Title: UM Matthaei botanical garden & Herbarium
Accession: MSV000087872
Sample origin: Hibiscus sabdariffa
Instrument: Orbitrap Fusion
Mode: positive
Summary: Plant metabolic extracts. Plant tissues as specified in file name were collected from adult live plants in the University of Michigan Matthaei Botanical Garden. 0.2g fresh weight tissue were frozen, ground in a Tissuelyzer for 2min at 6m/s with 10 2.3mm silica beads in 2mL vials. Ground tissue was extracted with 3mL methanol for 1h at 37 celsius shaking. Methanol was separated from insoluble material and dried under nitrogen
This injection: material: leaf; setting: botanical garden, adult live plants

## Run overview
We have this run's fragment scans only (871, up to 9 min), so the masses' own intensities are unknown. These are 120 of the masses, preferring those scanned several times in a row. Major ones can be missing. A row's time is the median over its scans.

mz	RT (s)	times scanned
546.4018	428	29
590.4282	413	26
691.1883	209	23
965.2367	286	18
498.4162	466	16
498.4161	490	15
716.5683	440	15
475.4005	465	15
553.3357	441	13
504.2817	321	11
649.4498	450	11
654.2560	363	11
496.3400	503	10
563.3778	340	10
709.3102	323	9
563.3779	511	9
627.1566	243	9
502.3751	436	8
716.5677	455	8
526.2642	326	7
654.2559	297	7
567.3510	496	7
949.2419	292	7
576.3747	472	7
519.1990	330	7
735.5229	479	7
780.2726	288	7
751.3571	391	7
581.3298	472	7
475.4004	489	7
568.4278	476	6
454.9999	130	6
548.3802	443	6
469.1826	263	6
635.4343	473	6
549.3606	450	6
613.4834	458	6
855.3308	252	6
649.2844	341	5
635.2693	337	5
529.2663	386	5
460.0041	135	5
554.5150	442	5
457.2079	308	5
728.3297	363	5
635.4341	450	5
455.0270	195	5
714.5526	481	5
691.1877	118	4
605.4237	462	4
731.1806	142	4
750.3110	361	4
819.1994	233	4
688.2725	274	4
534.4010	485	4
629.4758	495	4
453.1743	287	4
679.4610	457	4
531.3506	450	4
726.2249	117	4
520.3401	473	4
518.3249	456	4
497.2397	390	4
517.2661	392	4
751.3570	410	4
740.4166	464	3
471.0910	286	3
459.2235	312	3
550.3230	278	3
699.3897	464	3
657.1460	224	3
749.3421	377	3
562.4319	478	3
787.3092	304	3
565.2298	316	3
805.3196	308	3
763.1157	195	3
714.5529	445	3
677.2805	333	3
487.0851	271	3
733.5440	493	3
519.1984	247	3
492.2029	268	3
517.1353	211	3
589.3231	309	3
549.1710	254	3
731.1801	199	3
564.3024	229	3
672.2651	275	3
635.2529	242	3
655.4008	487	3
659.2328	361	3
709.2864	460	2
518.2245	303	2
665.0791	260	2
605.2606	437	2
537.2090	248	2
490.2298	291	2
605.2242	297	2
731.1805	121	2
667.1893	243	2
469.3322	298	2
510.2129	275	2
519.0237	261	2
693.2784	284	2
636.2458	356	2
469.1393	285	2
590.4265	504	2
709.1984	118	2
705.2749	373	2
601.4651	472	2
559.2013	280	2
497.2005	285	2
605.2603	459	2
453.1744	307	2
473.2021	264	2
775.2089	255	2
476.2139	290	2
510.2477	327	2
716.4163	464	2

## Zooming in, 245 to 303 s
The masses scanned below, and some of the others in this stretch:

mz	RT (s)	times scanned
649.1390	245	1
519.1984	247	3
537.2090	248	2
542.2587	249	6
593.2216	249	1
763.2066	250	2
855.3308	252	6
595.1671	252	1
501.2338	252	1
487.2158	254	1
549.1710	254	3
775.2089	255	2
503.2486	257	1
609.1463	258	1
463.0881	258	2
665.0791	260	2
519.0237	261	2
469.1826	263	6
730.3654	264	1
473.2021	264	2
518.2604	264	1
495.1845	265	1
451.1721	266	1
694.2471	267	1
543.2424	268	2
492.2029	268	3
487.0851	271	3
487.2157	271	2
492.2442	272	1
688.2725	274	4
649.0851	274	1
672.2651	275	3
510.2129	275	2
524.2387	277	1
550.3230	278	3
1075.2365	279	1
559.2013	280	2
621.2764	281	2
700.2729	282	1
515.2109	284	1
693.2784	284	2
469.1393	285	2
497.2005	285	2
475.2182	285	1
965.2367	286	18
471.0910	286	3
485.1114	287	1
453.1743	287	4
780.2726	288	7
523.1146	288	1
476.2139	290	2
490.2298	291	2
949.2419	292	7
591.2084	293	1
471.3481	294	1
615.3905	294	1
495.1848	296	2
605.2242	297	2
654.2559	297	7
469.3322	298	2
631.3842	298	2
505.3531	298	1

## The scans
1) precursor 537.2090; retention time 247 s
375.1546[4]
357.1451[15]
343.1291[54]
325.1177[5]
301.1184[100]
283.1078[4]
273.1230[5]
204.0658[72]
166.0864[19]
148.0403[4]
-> Best ion formula, uncertain: C25H33N2O11+.
Peak formulas, by exact mass: 166.0864 C9H12NO2+; 204.0658 C11H10NO3+; 273.1230 C15H17N2O3+; 301.1184 C16H17N2O4+; 325.1177 C18H17N2O4+; 343.1291 C18H19N2O5+; 357.1451 C19H21N2O5+

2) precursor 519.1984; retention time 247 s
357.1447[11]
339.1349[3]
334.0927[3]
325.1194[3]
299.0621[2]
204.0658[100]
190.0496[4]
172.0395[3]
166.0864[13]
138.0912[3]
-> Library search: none. Formula candidates: C25H31N2O10+ 0.40; C26H35N2O5S2+ 0.08. Neutral losses: C6H10O5 to 357.1447.

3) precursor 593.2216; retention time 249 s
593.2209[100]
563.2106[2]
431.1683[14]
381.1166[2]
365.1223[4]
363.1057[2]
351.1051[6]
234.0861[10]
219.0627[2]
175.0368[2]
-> Likely formula C27H38O13 ([M+Na]+, ion C27H38NaO13+). Class: Lignan glycosides.
Peak formulas, by exact mass: 175.0368 C8H8NaO3+; 219.0627 C10H12NaO4+; 234.0861 C11H15NaO4+•; 351.1051 C15H20NaO8+; 363.1057 C16H20NaO8+; 431.1683 C21H28NaO8+; 563.2106 C26H36NaO12+ (CH2O lost); 593.2209 C27H38NaO13+ precursor
Chance of each structure for C27H38O13 [M+Na]+: COc1cc(C(O)C(CO)Oc2c(OC)cc(CCCO)cc2OC)ccc1OC1OC(CO)C(O)C(O)C1O (0.43); something else (0.57)

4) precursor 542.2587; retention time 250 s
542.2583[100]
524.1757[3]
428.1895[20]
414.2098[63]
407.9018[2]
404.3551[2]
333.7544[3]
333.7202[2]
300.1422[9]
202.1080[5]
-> Likely formula C26H36O11 ([M+NH4]+, ion C26H40NO11+). This scan alone may not settle the call.
Peak formulas, by exact mass: 202.1080 C9H16NO4+; 542.2583 C26H40NO11+ precursor

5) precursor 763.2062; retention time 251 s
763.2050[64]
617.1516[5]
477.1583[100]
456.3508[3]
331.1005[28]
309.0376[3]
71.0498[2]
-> Clitorin, CC1OC(OCC2OC(Oc3c(-c4ccc(O)cc4)oc4cc(O)cc(O)c4c3=O)C(OC3OC(C)C(O)C(O)C3O)C(O)C2O)C(O)C(O)C1O or a close isomer (C33H40O19, [M+Na]+). Class: Flavonoids.
Peak formulas, by exact mass: 331.1005 C12H20NaO9+; 617.1516 C29H29O15+; 763.2050 C33H40NaO19+ precursor
Chance of each structure for C33H40O19 [M+Na]+: Clitorin, CC1OC(OCC2OC(Oc3c(-c4ccc(O)cc4)oc4cc(O)cc(O)c4c3=O)C(OC3OC(C)C(O)C(O)C3O)C(O)C2O)C(O)C(O)C1O (0.22); CC1OC(OCC2OC(Oc3c(-c4ccc(O)cc4)oc4cc(O)cc(O)c4c3=O)C(O)C(OC3OC(C)C(O)C(O)C3O)C2O)C(O)C(O)C1O (0.09); something else (0.69)

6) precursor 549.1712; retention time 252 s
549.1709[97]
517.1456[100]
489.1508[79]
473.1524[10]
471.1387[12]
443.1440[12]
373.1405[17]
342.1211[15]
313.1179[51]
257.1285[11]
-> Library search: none. Formula candidates: C25H29N2O12+ 0.33. Neutral losses: CH4O to 517.1456, C2H4O2 to 489.1508, C6H8O6 to 373.1405.

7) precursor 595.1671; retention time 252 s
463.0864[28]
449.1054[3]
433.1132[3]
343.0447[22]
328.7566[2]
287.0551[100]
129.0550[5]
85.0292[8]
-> Composition C27H31O15+; not identified further. Class: Flavonoids.
Peak formulas, by exact mass: 85.0292 C4H5O2+; 129.0550 C6H9O3+; 287.0551 C15H11O6+; 343.0447 C17H11O8+; 463.0864 C21H19O12+

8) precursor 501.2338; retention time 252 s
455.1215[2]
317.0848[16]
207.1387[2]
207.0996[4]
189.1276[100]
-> Best ion formula, uncertain: C22H38NaO11+. This scan alone may not settle the call.
Peak formulas, by exact mass: 189.1276 C13H17O+; 207.0996 C10H16NaO3+; 317.0848 C11H18NaO9+

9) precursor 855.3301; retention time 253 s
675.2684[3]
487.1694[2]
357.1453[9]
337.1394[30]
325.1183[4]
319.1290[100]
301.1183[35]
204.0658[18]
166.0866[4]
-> Likely formula C41H50N4O16 ([M+H]+, ion C41H51N4O16+).
Peak formulas, by exact mass: 204.0658 C11H10NO3+; 301.1183 C16H17N2O4+; 319.1290 C16H19N2O5+; 337.1394 C16H21N2O6+; 357.1453 C19H21N2O5+

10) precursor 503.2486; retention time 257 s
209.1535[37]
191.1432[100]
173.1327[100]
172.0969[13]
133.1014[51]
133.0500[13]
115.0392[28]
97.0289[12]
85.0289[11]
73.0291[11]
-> Composition C24H39O11+; not identified further. Class: Prenol lipids.
Peak formulas, by exact mass: 73.0291 C3H5O2+; 85.0289 C4H5O2+; 97.0289 C5H5O2+; 115.0392 C5H7O3+; 133.0500 C5H9O4+; 133.1014 C10H13+; 173.1327 C13H17+; 191.1432 C13H19O+; 209.1535 C13H21O2+
Chance of each structure for C24H38O11 [M+H]+: CC(=O)C=CC1=C(C)CC(OC2OC(COC3OCC(O)(CO)C3O)C(O)C(O)C2O)CC1(C)C (0.16); CC1=C(C=CC(C)OC2OC(CO)C(O)C(O)C2OC2OCC(O)(CO)C2O)C(C)(C)CC(=O)C1 (0.05); something else (0.79)

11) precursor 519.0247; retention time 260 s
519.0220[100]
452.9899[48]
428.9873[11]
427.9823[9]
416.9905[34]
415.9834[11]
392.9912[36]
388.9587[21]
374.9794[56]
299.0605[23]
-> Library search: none. Formula: undetermined.

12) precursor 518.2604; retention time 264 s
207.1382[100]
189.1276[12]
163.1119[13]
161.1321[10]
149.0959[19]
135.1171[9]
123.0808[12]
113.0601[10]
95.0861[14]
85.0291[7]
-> Likely formula C24H36O11 ([M+NH4]+, ion C24H40NO11+).
Peak formulas, by exact mass: 85.0291 C4H5O2+; 95.0861 C7H11+; 113.0601 C6H9O2+; 123.0808 C8H11O+; 135.1171 C10H15+; 149.0959 C10H13O+; 161.1321 C12H17+; 163.1119 C11H15O+; 189.1276 C13H17O+; 207.1382 C13H19O2+

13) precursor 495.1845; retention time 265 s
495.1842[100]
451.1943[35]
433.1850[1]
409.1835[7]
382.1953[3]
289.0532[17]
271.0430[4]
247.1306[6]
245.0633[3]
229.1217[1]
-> Likely formula C22H32O11 ([M+Na]+, ion C22H32NaO11+).
Peak formulas, by exact mass: 245.0633 C8H14NaO7+; 247.1306 C13H20NaO3+; 271.0430 C9H12NaO8+; 289.0532 C9H14NaO9+; 409.1835 C19H30NaO8+ (C3H2O3 lost); 433.1850 C21H30NaO8+ (CH2O3 lost); 451.1943 C21H32NaO9+ (CO2 lost); 495.1842 C22H32NaO11+ precursor

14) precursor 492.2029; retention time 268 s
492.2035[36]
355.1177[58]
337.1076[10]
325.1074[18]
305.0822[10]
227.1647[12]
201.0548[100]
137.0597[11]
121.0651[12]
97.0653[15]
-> Composition C28H30NO7+; not identified further.
Peak formulas, by exact mass: 97.0653 C6H9O+; 121.0651 C8H9O+; 137.0597 C8H9O2+; 201.0548 C12H9O3+; 305.0822 C19H13O4+; 325.1074 C19H17O5+; 337.1076 C20H17O5+; 355.1177 C20H19O6+; 492.2035 C28H30NO7+ precursor

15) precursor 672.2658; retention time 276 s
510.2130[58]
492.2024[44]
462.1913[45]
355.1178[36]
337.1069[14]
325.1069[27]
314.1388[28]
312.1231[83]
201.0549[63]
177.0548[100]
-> Likely formula C34H41NO13 ([M+H]+, ion C34H42NO13+). Class: Lignan glycosides.
Peak formulas, by exact mass: 177.0548 C10H9O3+; 201.0549 C12H9O3+; 312.1231 C18H18NO4+; 314.1388 C18H20NO4+; 325.1069 C19H17O5+; 337.1069 C20H17O5+; 355.1178 C20H19O6+; 462.1913 C27H28NO6+; 492.2024 C28H30NO7+; 510.2130 C28H32NO8+

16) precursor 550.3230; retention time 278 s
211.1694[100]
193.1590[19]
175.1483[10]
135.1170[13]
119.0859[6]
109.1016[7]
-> Likely formula C26H44O11 ([M+NH4]+, ion C26H48NO11+). Class: Fatty Acyls.
Peak formulas, by exact mass: 109.1016 C8H13+; 119.0859 C9H11+; 135.1170 C10H15+; 175.1483 C13H19+; 193.1590 C13H21O+; 211.1694 C13H23O2+

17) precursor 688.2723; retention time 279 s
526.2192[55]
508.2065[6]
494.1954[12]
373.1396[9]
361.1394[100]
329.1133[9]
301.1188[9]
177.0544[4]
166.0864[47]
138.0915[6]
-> Best ion formula, uncertain: C33H42N3O13+.
Peak formulas, by exact mass: 138.0915 C8H12NO+; 166.0864 C9H12NO2+; 301.1188 C16H17N2O4+; 329.1133 C17H17N2O5+; 361.1394 C18H21N2O6+; 373.1396 C19H21N2O6+; 494.1954 C31H28NO5+; 508.2065 C27H30N3O7+; 526.2192 C27H32N3O8+

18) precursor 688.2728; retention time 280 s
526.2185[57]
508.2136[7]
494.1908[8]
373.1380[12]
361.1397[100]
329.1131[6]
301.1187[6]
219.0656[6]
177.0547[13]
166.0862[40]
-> Best ion formula, uncertain: C33H42N3O13+.
Peak formulas, by exact mass: 166.0862 C9H12NO2+; 177.0547 C10H9O3+; 219.0656 C12H11O4+; 301.1187 C16H17N2O4+; 329.1131 C17H17N2O5+; 361.1397 C18H21N2O6+; 373.1380 C19H21N2O6+; 494.1908 C26H28N3O7+; 526.2185 C27H32N3O8+

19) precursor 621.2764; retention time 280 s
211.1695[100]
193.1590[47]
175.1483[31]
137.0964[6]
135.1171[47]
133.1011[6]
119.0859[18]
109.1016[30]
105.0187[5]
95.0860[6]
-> Composition C28H45O15+; not identified further. Class: Fatty Acyls.
Peak formulas, by exact mass: 95.0860 C7H11+; 105.0187 C3H5O4+; 109.1016 C8H13+; 119.0859 C9H11+; 133.1011 C10H13+; 135.1171 C10H15+; 137.0964 C9H13O+; 175.1483 C13H19+; 193.1590 C13H21O+; 211.1695 C13H23O2+

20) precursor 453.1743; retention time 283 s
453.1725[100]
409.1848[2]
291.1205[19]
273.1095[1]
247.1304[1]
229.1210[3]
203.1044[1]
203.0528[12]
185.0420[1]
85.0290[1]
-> Likely formula C20H30O10 ([M+Na]+, ion C20H30NaO10+).
Peak formulas, by exact mass: 185.0420 C6H10NaO5+; 203.0528 C6H12NaO6+; 229.1210 C13H18NaO2+; 247.1304 C13H20NaO3+; 273.1095 C14H18NaO4+; 291.1205 C14H20NaO5+; 409.1848 C19H30NaO8+ (CO2 lost); 453.1725 C20H30NaO10+ precursor

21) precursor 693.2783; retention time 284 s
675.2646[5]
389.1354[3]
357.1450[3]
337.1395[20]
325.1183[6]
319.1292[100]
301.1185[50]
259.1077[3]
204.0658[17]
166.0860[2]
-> Likely formula C35H40N4O11 ([M+H]+, ion C35H41N4O11+). Class: Tetrapyrroles and derivatives.
Peak formulas, by exact mass: 204.0658 C11H10NO3+; 301.1185 C16H17N2O4+; 319.1292 C16H19N2O5+; 325.1183 C18H17N2O4+; 337.1395 C16H21N2O6+; 675.2646 C35H39N4O10+ (H2O lost)
Chance of each structure for C35H40N4O11 [M+H]+: COC(=O)C1C(=O)c2c([nH]c(Cc3[nH]c(C=O)c(C)c3CCO)c2C)C1c1[nH]c(C=C2NC(=O)C(C(O)CO)=C2CO)c(C)c1CCC(=O)O (in silico) (0.11); something else (0.89)

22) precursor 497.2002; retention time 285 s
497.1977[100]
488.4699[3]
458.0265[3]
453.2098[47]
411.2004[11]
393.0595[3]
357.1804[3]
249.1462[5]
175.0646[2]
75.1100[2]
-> Likely formula C22H34O11 ([M+Na]+, ion C22H34NaO11+).
Peak formulas, by exact mass: 249.1462 C13H22NaO3+; 411.2004 C19H32NaO8+ (C3H2O3 lost); 453.2098 C21H34NaO9+ (CO2 lost); 497.1977 C22H34NaO11+ precursor

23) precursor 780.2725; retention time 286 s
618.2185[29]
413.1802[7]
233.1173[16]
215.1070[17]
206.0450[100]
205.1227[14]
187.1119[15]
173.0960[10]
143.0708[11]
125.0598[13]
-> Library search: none. Formula: undetermined. Neutral losses: C6H10O5 to 618.2185. Small ions: 143.0708 C7H11O3+, 125.0598 C7H9O2+.

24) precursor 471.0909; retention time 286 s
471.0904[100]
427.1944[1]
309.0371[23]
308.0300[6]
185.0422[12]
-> Likely Kaempferol-3-O-glucoside, O=c1c(OC2OC(CO)C(O)C(O)C2O)c(-c2ccc(O)cc2)oc2cc(O)cc(O)c12 or a close isomer (C21H20O11, [M+Na]+). Class: Flavonoids.
Peak formulas, by exact mass: 185.0422 C6H10NaO5+; 308.0300 C15H9NaO6+•; 309.0371 C15H10NaO6+; 471.0904 C21H20NaO11+ precursor

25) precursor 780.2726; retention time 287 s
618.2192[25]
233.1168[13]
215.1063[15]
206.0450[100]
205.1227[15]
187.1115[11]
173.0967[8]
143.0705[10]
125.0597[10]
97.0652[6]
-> Best ion formula, uncertain: C36H46NO18+. Another ion of the same compound would help confirm this.
Peak formulas, by exact mass: 97.0652 C6H9O+; 125.0597 C7H9O2+; 143.0705 C7H11O3+; 173.0967 C12H13O+; 187.1115 C13H15O+; 205.1227 C13H17O2+; 206.0450 C10H8NO4+; 215.1063 C14H15O2+; 233.1168 C14H17O3+; 618.2192 C30H36NO13+

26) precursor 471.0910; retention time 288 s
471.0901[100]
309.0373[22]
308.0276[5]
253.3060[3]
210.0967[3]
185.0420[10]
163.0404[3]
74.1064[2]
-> Likely Kaempferol-3-O-glucoside, O=c1c(OC2OC(CO)C(O)C(O)C2O)c(-c2ccc(O)cc2)oc2cc(O)cc(O)c12 or a close isomer (C21H20O11, [M+Na]+). Class: Flavonoids. This scan alone may not settle the call.
Peak formulas, by exact mass: 185.0420 C6H10NaO5+; 309.0373 C15H10NaO6+; 471.0901 C21H20NaO11+ precursor

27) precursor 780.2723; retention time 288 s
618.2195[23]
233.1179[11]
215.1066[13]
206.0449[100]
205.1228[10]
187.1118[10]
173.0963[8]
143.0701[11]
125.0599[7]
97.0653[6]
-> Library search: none. Formula: undetermined. Neutral losses: C6H10O5 to 618.2195. Small ions: 125.0599 C7H9O2+, 97.0653 C6H9O+.

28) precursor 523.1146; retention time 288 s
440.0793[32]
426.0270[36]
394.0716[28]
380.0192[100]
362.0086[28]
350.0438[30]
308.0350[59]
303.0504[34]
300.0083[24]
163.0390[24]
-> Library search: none. Formula: undetermined. Neutral losses: C5H7NO3 to 394.0716.

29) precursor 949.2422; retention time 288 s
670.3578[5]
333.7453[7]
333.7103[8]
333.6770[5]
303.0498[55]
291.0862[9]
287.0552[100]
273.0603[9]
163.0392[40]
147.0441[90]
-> Best ion formula, uncertain: C46H45O22+. This scan alone may not settle the call.
Peak formulas, by exact mass: 147.0441 C9H7O2+; 163.0392 C9H7O3+; 273.0603 C11H13O8+; 287.0552 C15H11O6+; 291.0862 C15H15O6+; 303.0498 C15H11O7+

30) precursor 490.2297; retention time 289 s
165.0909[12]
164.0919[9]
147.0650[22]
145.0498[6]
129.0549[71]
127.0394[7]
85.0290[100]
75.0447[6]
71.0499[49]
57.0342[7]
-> Tentatively Eugenol rutinoside, C=CCc1ccc(OC2OC(COC3OC(C)C(O)C(O)C3O)C(O)C(O)C2O)c(OC)c1 or a related isomer (C22H32O11, [M+NH4]+).
Peak formulas, by exact mass: 57.0342 C3H5O+; 71.0499 C4H7O+; 75.0447 C3H7O2+; 85.0290 C4H5O2+; 127.0394 C6H7O3+; 129.0549 C6H9O3+; 145.0498 C6H9O4+; 147.0650 C6H11O4+; 164.0919 C6H14NO4+; 165.0909 C10H13O2+
Chance of each structure for C22H32O11 [M+NH4]+: Eugenol rutinoside, C=CCc1ccc(OC2OC(COC3OC(C)C(O)C(O)C3O)C(O)C(O)C2O)c(OC)c1 (0.35); something else (0.65)

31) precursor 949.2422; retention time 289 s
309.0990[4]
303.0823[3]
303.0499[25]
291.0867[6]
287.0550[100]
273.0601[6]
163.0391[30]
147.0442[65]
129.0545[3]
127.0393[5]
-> Best ion formula, uncertain: C46H45O22+. This scan alone may not settle the call.
Peak formulas, by exact mass: 127.0393 C6H7O3+; 147.0442 C9H7O2+; 163.0391 C9H7O3+; 273.0601 C11H13O8+; 287.0550 C15H11O6+; 291.0867 C15H15O6+; 303.0499 C15H11O7+

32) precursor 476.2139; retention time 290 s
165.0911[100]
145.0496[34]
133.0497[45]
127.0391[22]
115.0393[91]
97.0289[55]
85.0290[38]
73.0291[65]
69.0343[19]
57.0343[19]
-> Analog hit: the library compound | CC(C)=CCc1cc(OC2OC(COC3OCC(O)(CO)C3O)C(O)C(O)C2O)ccc1O | [M+NH4]+ | delta -14.0157 | -CH2. So [M+NH4]+ of C21H30O11. The formula is firmer than the structure.
Peak formulas, by exact mass: 57.0343 C3H5O+; 69.0343 C4H5O+; 73.0291 C3H5O2+; 85.0290 C4H5O2+; 97.0289 C5H5O2+; 115.0393 C5H7O3+; 127.0391 C6H7O3+; 133.0497 C5H9O4+; 145.0496 C6H9O4+; 165.0911 C10H13O2+

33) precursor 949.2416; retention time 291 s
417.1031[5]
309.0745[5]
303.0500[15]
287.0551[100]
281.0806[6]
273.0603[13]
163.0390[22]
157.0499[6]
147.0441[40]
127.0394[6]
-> Best ion formula, uncertain: C46H45O22+. This scan alone may not settle the call.
Peak formulas, by exact mass: 127.0394 C6H7O3+; 147.0441 C9H7O2+; 157.0499 C7H9O4+; 163.0390 C9H7O3+; 273.0603 C11H13O8+; 281.0806 C17H13O4+; 287.0551 C15H11O6+; 303.0500 C15H11O7+; 309.0745 C18H13O5+; 417.1031 C17H21O12+

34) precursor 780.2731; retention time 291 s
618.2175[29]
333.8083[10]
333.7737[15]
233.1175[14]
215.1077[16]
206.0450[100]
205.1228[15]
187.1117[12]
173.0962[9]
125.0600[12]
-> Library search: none. Formula: undetermined. Small ions: 125.0600 C7H9O2+.

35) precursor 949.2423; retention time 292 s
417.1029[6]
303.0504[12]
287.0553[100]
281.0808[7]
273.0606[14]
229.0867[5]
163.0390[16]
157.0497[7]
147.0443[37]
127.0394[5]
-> Likely formula C23H22O11 ([2M+H]+, ion C46H45O22+). Another ion of the same compound would help confirm this.
Peak formulas, by exact mass: 127.0394 C6H7O3+; 147.0443 C9H7O2+; 157.0497 C7H9O4+; 163.0390 C9H7O3+; 229.0867 C14H13O3+; 273.0606 C11H13O8+; 281.0808 C17H13O4+; 287.0553 C15H11O6+; 303.0504 C15H11O7+; 417.1029 C17H21O12+

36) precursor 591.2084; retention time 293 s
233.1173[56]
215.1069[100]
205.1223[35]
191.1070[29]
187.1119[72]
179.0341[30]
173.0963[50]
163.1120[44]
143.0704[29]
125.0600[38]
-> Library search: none. Formula candidates: C29H35O13+ 0.78. If C29H35O13+: fragments: 233.1173 C14H17O3+, 215.1069 C14H15O2+, 205.1223 C13H17O2+, 191.1070 C12H15O2+, 187.1119 C13H15O+, 179.0341 C9H7O4+, 173.0963 C12H13O+, 163.1120 C11H15O+, 143.0704 C7H11O3+, 125.0600 C7H9O2+.

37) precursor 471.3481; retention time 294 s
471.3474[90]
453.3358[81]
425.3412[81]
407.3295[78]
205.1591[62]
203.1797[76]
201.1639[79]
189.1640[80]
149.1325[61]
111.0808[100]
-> Composition C30H47O4+; not identified further.
Peak formulas, by exact mass: 111.0808 C7H11O+; 149.1325 C11H17+; 189.1640 C14H21+; 201.1639 C15H21+; 203.1797 C15H23+; 205.1591 C14H21O+; 407.3295 C29H43O+ (CH2O2 + H2O lost); 425.3412 C29H45O2+ (CH2O2 lost); 453.3358 C30H45O3+ (H2O lost); 471.3474 C30H47O4+ precursor

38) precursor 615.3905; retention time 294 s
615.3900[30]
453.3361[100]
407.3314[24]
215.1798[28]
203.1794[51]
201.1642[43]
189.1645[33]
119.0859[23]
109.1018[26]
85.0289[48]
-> Composition C36H55O8+; not identified further. Class: Prenol lipids.
Peak formulas, by exact mass: 85.0289 C4H5O2+; 109.1018 C8H13+; 119.0859 C9H11+; 189.1645 C14H21+; 201.1642 C15H21+; 203.1794 C15H23+; 215.1798 C16H23+; 407.3314 C29H43O+; 453.3361 C30H45O3+; 615.3900 C36H55O8+ precursor

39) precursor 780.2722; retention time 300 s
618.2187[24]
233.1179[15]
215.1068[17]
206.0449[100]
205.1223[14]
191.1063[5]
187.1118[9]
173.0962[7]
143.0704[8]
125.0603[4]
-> Best ion formula, uncertain: C36H46NO18+. This scan alone may not settle the call.
Peak formulas, by exact mass: 125.0603 C7H9O2+; 143.0704 C7H11O3+; 173.0962 C12H13O+; 187.1118 C13H15O+; 191.1063 C12H15O2+; 205.1223 C13H17O2+; 206.0449 C10H8NO4+; 215.1068 C14H15O2+; 233.1179 C14H17O3+; 618.2187 C30H36NO13+

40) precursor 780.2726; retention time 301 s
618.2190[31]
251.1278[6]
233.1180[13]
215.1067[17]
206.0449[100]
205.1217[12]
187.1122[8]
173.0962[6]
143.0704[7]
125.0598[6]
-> Best ion formula, uncertain: C36H46NO18+. This scan alone may not settle the call.
Peak formulas, by exact mass: 125.0598 C7H9O2+; 143.0704 C7H11O3+; 173.0962 C12H13O+; 187.1122 C13H15O+; 205.1217 C13H17O2+; 206.0449 C10H8NO4+; 215.1067 C14H15O2+; 233.1180 C14H17O3+; 251.1278 C14H19O4+; 618.2190 C30H36NO13+

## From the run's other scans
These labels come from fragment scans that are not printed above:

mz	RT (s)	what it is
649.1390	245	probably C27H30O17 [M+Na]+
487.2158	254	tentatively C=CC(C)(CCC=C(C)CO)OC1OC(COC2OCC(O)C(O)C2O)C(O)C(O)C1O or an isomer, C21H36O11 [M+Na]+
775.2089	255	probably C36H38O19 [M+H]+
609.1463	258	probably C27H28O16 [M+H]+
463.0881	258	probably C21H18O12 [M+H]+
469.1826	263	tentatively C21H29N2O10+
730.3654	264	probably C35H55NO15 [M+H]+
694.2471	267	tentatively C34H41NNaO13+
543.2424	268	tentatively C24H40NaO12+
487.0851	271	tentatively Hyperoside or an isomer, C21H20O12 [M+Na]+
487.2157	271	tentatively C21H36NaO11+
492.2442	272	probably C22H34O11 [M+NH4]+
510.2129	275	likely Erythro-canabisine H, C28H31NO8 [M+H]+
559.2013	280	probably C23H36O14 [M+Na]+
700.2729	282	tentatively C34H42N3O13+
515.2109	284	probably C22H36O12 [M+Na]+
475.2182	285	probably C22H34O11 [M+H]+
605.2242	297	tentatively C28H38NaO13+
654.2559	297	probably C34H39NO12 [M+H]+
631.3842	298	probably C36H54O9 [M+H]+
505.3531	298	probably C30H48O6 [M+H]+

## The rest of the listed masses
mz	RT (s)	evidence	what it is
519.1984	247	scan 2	no label
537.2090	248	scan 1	tentatively C25H33N2O11+
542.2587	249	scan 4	probably C26H36O11 [M+NH4]+
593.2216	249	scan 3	probably C27H38O13 [M+Na]+
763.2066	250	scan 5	Clitorin or an isomer, C33H40O19 [M+Na]+
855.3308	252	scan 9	probably C41H50N4O16 [M+H]+
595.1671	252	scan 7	C27H31O15+
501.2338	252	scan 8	tentatively C22H38NaO11+
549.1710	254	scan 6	no label
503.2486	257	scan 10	C24H39O11+
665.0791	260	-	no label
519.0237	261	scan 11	no label
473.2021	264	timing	probably [M+H]+ of the molecule that gives 495.1845 (C22H32O11)
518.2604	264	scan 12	probably C24H36O11 [M+NH4]+
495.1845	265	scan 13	probably C22H32O11 [M+Na]+
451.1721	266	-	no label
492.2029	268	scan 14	C28H30NO7+
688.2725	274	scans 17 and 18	tentatively C33H42N3O13+
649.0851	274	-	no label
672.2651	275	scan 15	probably C34H41NO13 [M+H]+
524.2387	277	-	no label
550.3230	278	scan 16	probably C26H44O11 [M+NH4]+
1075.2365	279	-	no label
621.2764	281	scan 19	C28H45O15+
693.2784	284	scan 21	probably C35H40N4O11 [M+H]+
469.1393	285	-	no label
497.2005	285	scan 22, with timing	probably [M+Na]+ of the molecule that gives 475.2182 (C22H34O11)
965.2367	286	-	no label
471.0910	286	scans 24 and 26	likely Kaempferol-3-O-glucoside or an isomer, C21H20O11 [M+Na]+
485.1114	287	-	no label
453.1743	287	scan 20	probably C20H30O10 [M+Na]+
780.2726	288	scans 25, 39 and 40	tentatively C36H46NO18+
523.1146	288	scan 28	no label
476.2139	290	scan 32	probably C21H30O11 [M+NH4]+
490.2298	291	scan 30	tentatively Eugenol rutinoside or an isomer, C22H32O11 [M+NH4]+
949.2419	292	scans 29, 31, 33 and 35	probably C23H22O11 [2M+H]+
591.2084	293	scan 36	no label
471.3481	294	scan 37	C30H47O4+
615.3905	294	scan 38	C36H55O8+
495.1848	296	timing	probably [M+Na]+ of the molecule that gives 490.2298 (tentatively Eugenol rutinoside or an isomer)
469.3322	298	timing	probably [M+H-2H2O]+ of the molecule that gives 505.3531 (C30H48O6)

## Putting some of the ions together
- At 265 s, 2 masses probably come from one molecule, C22H32O11: 495.1845 [M+Na]+ and 473.2021 [M+H]+.
- At 285 s, 2 masses probably come from one molecule, C22H34O11: 475.2182 [M+H]+ and 497.2005 [M+Na]+.
- At 291 s, 2 masses probably come from one molecule, tentatively Eugenol rutinoside or an isomer (C22H32O11): 490.2298 [M+NH4]+ and 495.1848 [M+Na]+.
- At 298 s, 2 masses probably come from one molecule, C30H48O6: 505.3531 [M+H]+ and 469.3322 [M+H-2H2O]+.